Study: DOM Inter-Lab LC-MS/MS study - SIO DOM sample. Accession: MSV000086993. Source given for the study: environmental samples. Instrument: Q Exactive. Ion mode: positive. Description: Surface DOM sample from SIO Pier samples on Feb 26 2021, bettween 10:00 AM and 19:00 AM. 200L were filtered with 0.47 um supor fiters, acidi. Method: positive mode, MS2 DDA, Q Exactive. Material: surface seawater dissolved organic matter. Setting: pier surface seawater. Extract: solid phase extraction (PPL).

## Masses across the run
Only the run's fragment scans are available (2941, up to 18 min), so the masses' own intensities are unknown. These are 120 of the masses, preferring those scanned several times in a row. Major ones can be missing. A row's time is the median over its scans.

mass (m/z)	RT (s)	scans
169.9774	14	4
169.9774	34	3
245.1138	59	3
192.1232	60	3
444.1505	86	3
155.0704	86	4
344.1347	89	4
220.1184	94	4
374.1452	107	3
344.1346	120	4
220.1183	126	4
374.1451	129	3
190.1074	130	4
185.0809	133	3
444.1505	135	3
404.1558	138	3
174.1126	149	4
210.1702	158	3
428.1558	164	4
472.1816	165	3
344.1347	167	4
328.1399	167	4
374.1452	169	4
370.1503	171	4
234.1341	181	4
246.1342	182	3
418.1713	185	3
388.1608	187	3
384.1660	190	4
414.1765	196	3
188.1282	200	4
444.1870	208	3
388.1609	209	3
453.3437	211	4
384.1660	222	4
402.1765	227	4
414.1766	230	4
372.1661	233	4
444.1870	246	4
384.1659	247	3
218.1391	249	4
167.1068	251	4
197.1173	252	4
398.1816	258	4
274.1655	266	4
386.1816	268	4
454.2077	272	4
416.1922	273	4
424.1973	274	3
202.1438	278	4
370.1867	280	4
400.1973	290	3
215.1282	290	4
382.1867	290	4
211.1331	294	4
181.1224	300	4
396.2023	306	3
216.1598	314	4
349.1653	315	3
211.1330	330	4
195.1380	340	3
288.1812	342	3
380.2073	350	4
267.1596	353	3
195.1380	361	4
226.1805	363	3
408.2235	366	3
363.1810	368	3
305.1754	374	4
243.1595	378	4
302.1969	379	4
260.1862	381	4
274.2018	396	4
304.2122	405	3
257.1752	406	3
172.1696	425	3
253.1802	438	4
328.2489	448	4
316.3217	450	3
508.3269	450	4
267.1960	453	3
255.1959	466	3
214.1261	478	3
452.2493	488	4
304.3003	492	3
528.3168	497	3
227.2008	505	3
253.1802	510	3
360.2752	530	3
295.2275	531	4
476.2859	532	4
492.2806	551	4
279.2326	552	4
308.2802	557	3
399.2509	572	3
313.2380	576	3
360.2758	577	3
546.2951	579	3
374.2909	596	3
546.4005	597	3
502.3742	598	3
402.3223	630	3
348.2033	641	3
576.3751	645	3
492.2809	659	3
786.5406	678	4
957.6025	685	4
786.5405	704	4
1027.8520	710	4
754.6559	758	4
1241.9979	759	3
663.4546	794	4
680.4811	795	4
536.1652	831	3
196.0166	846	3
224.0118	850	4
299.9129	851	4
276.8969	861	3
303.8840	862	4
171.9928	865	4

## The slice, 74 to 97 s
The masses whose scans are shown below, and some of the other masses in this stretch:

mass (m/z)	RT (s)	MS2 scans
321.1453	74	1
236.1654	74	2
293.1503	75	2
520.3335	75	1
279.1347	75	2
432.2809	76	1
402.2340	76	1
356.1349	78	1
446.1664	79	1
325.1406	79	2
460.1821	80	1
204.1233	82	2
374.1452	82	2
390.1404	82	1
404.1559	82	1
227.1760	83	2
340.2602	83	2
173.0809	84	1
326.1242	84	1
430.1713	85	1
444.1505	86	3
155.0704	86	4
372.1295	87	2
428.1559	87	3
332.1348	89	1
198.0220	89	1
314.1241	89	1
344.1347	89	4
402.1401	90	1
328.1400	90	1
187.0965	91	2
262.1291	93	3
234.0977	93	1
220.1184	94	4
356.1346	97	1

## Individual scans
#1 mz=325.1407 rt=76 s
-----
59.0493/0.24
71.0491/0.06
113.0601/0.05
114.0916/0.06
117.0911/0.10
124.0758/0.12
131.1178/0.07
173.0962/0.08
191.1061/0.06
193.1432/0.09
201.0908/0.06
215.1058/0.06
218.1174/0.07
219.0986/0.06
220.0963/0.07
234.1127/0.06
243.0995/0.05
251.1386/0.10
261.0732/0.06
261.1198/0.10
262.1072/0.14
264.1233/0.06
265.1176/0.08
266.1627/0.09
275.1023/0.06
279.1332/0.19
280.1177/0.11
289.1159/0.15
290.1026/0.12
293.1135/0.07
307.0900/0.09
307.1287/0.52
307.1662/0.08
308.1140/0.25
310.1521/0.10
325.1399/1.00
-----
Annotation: Composition C15H21N2O6+; not identified further. A better scan would help confirm this.

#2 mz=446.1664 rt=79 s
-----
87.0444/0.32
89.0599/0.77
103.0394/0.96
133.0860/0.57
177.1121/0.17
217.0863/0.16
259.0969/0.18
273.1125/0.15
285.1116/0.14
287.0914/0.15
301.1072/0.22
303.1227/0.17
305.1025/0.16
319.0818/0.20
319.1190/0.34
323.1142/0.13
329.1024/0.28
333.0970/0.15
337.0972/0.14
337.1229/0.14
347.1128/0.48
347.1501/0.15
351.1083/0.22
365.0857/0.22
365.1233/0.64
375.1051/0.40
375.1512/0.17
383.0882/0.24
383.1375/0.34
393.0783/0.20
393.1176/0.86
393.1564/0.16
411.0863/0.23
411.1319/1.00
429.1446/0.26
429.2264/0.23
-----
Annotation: Peaks explained: 393.1176 C19H21O9+, 365.1233 C18H21O8+, 103.0394 C4H7O3+, 89.0599 C4H9O2+. Likely formula C19H24O11 ([M+NH4]+, ion C19H28NO11+).

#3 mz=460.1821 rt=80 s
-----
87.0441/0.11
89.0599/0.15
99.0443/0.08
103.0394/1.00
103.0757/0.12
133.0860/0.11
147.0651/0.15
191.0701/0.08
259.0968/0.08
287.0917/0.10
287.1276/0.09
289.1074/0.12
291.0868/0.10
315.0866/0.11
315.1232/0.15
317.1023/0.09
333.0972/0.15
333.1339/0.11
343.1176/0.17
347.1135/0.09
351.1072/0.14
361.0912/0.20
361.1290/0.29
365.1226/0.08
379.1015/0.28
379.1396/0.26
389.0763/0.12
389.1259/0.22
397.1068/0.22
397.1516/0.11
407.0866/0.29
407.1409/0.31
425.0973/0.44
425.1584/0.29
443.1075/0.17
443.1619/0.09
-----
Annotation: Likely formula C20H26O11 ([M+NH4]+, ion C20H30NO11+). Likely class: Prenol lipids.
Structure candidates for C20H26O11 [M+NH4]+, most likely first: Pasakbumin D, CC1=CC(=O)C(O)C2(C)C1CC1OC(=O)C(O)C3(O)C(O)(CO)C(O)C4(O)OCC13C42 0.15 | Yadanziolide B, CC1=CC(=O)C(O)C2(C)C1C(O)C1OC(=O)C(O)C3(O)C4(CO)OCC13C2C(O)C4O 0.08 | other 0.77

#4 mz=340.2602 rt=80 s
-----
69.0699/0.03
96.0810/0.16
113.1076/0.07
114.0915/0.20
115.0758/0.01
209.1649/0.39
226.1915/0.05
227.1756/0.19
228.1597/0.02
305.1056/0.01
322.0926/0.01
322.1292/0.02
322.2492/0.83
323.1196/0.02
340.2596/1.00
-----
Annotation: Likely O=C1CCCCCNC(=O)CCCCCNC(=O)CCCCCN1 (C18H33N3O3, [M+H]+). Likely class: Lactams.
Structure candidates for C18H33N3O3 [M+H]+, most likely first: O=C1CCCCCNC(=O)CCCCCNC(=O)CCCCCN1 0.75 | other 0.25

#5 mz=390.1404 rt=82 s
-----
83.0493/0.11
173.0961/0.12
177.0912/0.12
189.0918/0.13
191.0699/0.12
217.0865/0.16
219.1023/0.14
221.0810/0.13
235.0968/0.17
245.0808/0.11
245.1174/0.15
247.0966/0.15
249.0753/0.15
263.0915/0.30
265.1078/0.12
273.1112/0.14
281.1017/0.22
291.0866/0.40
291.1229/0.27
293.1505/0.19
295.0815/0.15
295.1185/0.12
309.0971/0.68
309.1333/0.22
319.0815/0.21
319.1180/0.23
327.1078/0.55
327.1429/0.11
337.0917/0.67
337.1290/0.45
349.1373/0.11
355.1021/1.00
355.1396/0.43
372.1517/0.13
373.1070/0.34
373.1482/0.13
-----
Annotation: Fragment formulas: 355.1021 C16H19O9+, 337.0917 C16H17O8+, 327.1078 C15H19O8+, 309.0971 C15H17O7+, 291.0866 C15H15O6+, 263.0915 C14H15O5+. Likely formula C16H20O10 ([M+NH4]+, ion C16H24NO10+).

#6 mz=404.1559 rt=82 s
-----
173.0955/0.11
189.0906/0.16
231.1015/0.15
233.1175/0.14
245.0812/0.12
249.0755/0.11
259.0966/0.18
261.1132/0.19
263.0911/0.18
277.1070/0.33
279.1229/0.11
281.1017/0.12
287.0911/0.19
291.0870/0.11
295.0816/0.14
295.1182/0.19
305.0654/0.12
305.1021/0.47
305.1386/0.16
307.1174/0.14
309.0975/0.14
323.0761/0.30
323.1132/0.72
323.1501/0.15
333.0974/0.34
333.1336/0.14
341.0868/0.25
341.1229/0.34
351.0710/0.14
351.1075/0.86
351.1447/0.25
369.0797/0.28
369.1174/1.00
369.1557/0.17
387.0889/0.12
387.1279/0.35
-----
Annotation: Peaks explained: 369.1174 C17H21O9+, 351.1075 C17H19O8+. Likely formula C17H22O10 ([M+NH4]+, ion C17H26NO10+).

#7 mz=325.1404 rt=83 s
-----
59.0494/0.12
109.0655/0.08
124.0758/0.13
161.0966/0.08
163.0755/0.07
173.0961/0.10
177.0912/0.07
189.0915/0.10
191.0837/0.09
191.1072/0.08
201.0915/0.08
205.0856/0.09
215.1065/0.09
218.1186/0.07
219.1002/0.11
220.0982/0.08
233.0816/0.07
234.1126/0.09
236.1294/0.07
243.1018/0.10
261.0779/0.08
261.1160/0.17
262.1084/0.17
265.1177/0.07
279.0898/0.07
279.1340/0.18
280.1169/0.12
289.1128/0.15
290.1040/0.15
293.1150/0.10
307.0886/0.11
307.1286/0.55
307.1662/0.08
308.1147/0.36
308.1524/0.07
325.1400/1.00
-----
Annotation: Assigned product ions: 307.1286 C15H19N2O5+, 279.1340 C14H19N2O4+. Composition C15H21N2O6+; not identified further.

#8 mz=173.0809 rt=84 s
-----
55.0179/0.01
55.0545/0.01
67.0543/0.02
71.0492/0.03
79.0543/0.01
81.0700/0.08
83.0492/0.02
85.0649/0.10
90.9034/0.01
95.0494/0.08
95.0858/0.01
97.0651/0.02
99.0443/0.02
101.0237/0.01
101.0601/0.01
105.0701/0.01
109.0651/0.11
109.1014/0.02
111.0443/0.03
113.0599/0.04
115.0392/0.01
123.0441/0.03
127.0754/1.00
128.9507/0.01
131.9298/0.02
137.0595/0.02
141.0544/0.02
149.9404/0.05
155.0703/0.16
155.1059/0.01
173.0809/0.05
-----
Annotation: Likely formula C8H12O4 ([M+H]+, ion C8H13O4+).

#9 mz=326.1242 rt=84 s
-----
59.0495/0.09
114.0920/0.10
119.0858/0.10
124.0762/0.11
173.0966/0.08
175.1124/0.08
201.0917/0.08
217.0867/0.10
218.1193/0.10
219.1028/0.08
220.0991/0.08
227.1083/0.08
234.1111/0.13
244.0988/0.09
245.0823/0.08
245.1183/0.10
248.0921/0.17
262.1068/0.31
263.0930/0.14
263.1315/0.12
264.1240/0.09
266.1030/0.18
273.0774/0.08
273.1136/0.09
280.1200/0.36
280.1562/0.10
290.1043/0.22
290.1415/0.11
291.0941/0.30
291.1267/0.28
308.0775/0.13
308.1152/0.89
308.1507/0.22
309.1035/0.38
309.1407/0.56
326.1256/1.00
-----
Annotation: Composition C15H20NO7+; not identified further. Another ion of the same compound would help confirm this.

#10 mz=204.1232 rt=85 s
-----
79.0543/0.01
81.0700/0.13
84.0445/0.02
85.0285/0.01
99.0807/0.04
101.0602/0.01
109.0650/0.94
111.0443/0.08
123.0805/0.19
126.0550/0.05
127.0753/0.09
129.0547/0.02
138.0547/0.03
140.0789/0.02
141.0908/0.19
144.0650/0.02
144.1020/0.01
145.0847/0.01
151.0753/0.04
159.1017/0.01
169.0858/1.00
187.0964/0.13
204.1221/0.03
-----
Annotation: Composition C9H18NO4+; not identified further. Likely class: Lactones.

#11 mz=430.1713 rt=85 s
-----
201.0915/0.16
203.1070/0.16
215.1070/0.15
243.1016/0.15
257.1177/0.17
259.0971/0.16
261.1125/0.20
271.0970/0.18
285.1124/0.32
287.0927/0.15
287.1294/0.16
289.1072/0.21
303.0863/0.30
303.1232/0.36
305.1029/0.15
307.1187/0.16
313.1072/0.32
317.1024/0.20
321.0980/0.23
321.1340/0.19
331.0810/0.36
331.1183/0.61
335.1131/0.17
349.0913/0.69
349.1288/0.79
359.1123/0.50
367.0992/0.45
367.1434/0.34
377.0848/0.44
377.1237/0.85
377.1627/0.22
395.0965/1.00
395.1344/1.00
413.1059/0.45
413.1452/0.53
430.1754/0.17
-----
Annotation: Likely formula C19H24O10 ([M+NH4]+, ion C19H28NO10+).

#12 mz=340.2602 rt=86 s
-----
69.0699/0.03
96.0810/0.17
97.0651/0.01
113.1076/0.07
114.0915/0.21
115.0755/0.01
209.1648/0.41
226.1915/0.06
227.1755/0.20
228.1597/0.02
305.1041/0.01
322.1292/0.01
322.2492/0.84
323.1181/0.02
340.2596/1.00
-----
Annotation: Likely O=C1CCCCCNC(=O)CCCCCNC(=O)CCCCCN1 (C18H33N3O3, [M+H]+). Likely class: Lactams.
Structure candidates for C18H33N3O3 [M+H]+, most likely first: O=C1CCCCCNC(=O)CCCCCNC(=O)CCCCCN1 0.75 | other 0.25

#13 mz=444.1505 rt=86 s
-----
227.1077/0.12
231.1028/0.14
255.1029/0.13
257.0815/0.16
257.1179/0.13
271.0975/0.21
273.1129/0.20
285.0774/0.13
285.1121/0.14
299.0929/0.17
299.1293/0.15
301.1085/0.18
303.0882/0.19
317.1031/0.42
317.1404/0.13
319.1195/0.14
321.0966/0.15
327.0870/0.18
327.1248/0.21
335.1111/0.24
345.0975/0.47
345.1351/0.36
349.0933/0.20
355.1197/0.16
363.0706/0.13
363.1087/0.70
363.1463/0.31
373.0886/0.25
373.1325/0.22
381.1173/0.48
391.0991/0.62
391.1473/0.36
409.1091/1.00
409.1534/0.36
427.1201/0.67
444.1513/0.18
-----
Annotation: Composition C19H26NO11+; not identified further. A better scan would help confirm this.

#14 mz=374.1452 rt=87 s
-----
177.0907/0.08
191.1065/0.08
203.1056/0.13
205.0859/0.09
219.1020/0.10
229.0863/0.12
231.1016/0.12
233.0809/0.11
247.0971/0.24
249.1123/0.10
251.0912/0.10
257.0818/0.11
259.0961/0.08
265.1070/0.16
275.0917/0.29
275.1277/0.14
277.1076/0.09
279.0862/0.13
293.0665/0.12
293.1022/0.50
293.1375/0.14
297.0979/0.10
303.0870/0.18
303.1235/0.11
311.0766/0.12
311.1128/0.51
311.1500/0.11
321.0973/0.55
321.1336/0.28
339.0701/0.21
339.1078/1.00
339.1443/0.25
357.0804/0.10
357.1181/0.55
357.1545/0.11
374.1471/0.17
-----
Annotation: Likely formula C16H20O9 ([M+NH4]+, ion C16H24NO9+).

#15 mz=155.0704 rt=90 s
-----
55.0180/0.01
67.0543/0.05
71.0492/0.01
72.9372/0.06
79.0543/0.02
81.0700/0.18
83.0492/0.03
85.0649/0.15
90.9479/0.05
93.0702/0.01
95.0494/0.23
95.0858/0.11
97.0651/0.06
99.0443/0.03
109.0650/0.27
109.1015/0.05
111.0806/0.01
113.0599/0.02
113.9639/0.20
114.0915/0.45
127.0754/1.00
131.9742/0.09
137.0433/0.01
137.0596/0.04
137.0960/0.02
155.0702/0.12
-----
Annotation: Appears at about the same time as scan 8, and the two masses fit one molecule, C8H12O4, as [M+H]+ there and [M+H-H2O]+ here. So this ion is probably C8H11O3+.

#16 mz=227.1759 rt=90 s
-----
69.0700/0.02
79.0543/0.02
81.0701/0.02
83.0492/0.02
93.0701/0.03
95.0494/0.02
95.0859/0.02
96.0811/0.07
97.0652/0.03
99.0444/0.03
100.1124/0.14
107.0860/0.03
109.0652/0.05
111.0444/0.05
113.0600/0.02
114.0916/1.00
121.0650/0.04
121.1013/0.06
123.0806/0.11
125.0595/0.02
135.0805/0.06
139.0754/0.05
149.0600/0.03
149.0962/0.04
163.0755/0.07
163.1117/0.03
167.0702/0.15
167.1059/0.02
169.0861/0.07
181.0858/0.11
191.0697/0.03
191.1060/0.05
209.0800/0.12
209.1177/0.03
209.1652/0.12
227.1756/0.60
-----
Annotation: Fragments: 209.1652 C12H21N2O+, 114.0916 C6H12NO+, 100.1124 C6H14N+. Composition C12H23N2O2+; not identified further.

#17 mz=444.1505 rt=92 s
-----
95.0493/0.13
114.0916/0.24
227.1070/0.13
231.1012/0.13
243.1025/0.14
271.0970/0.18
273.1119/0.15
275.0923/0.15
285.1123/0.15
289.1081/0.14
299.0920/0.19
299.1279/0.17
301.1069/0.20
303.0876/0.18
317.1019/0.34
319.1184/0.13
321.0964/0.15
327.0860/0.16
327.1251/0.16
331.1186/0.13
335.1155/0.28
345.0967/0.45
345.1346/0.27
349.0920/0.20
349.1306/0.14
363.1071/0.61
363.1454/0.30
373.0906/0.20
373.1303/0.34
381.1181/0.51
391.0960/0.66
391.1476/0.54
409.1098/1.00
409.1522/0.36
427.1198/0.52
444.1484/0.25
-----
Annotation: Assigned ions: 381.1181 C18H21O9+, 363.1071 C18H19O8+. Composition C19H26NO11+; not identified further.

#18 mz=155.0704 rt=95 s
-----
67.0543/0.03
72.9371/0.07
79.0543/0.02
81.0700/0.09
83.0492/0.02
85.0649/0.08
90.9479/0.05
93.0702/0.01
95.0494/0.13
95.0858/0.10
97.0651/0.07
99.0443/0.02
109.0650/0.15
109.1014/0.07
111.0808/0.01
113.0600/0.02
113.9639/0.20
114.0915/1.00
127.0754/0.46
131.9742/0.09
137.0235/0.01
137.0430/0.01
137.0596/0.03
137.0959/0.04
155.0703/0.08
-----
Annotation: Comes out with scan 8, and together they fit one molecule, C8H12O4, as [M+H]+ there and [M+H-H2O]+ here. So this ion is probably C8H11O3+.

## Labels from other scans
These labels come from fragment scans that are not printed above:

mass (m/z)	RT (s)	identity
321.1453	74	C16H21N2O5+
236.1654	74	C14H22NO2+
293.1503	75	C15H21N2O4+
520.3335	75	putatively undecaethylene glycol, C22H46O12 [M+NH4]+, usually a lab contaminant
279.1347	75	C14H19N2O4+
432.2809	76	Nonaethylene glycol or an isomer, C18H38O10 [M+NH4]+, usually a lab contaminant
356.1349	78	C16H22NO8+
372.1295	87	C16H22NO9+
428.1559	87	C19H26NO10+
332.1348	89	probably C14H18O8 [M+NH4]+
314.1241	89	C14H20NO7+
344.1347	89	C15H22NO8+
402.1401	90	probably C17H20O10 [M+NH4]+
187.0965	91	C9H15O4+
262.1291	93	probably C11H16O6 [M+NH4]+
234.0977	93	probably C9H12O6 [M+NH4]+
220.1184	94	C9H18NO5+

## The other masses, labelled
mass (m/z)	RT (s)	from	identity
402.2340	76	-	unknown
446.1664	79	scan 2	probably C19H24O11 [M+NH4]+
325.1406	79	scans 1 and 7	probably C15H21N2O6+
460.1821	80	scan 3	probably C20H26O11 [M+NH4]+
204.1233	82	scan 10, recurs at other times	C9H18NO4+ (perhaps background, or a peak's tail)
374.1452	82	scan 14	probably C16H20O9 [M+NH4]+
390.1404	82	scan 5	probably C16H20O10 [M+NH4]+
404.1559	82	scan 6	probably C17H22O10 [M+NH4]+
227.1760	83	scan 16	C12H23N2O2+
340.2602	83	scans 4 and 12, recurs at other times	likely O=C1CCCCCNC(=O)CCCCCNC(=O)CCCCCN1, C18H33N3O3 [M+H]+, usually a lab contaminant (perhaps background, or a peak's tail)
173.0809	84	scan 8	probably C8H12O4 [M+H]+
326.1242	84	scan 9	probably C15H20NO7+
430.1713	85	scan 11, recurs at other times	probably C19H24O10 [M+NH4]+ (perhaps background, or a peak's tail)
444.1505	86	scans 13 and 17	probably C19H26NO11+
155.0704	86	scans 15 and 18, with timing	probably [M+H-H2O]+ of the molecule that gives 173.0809 (C8H12O4)
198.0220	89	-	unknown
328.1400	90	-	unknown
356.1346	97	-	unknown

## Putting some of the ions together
- At 84 s, 2 masses probably come from one molecule, C8H12O4: 173.0809 [M+H]+ and 155.0704 [M+H-H2O]+.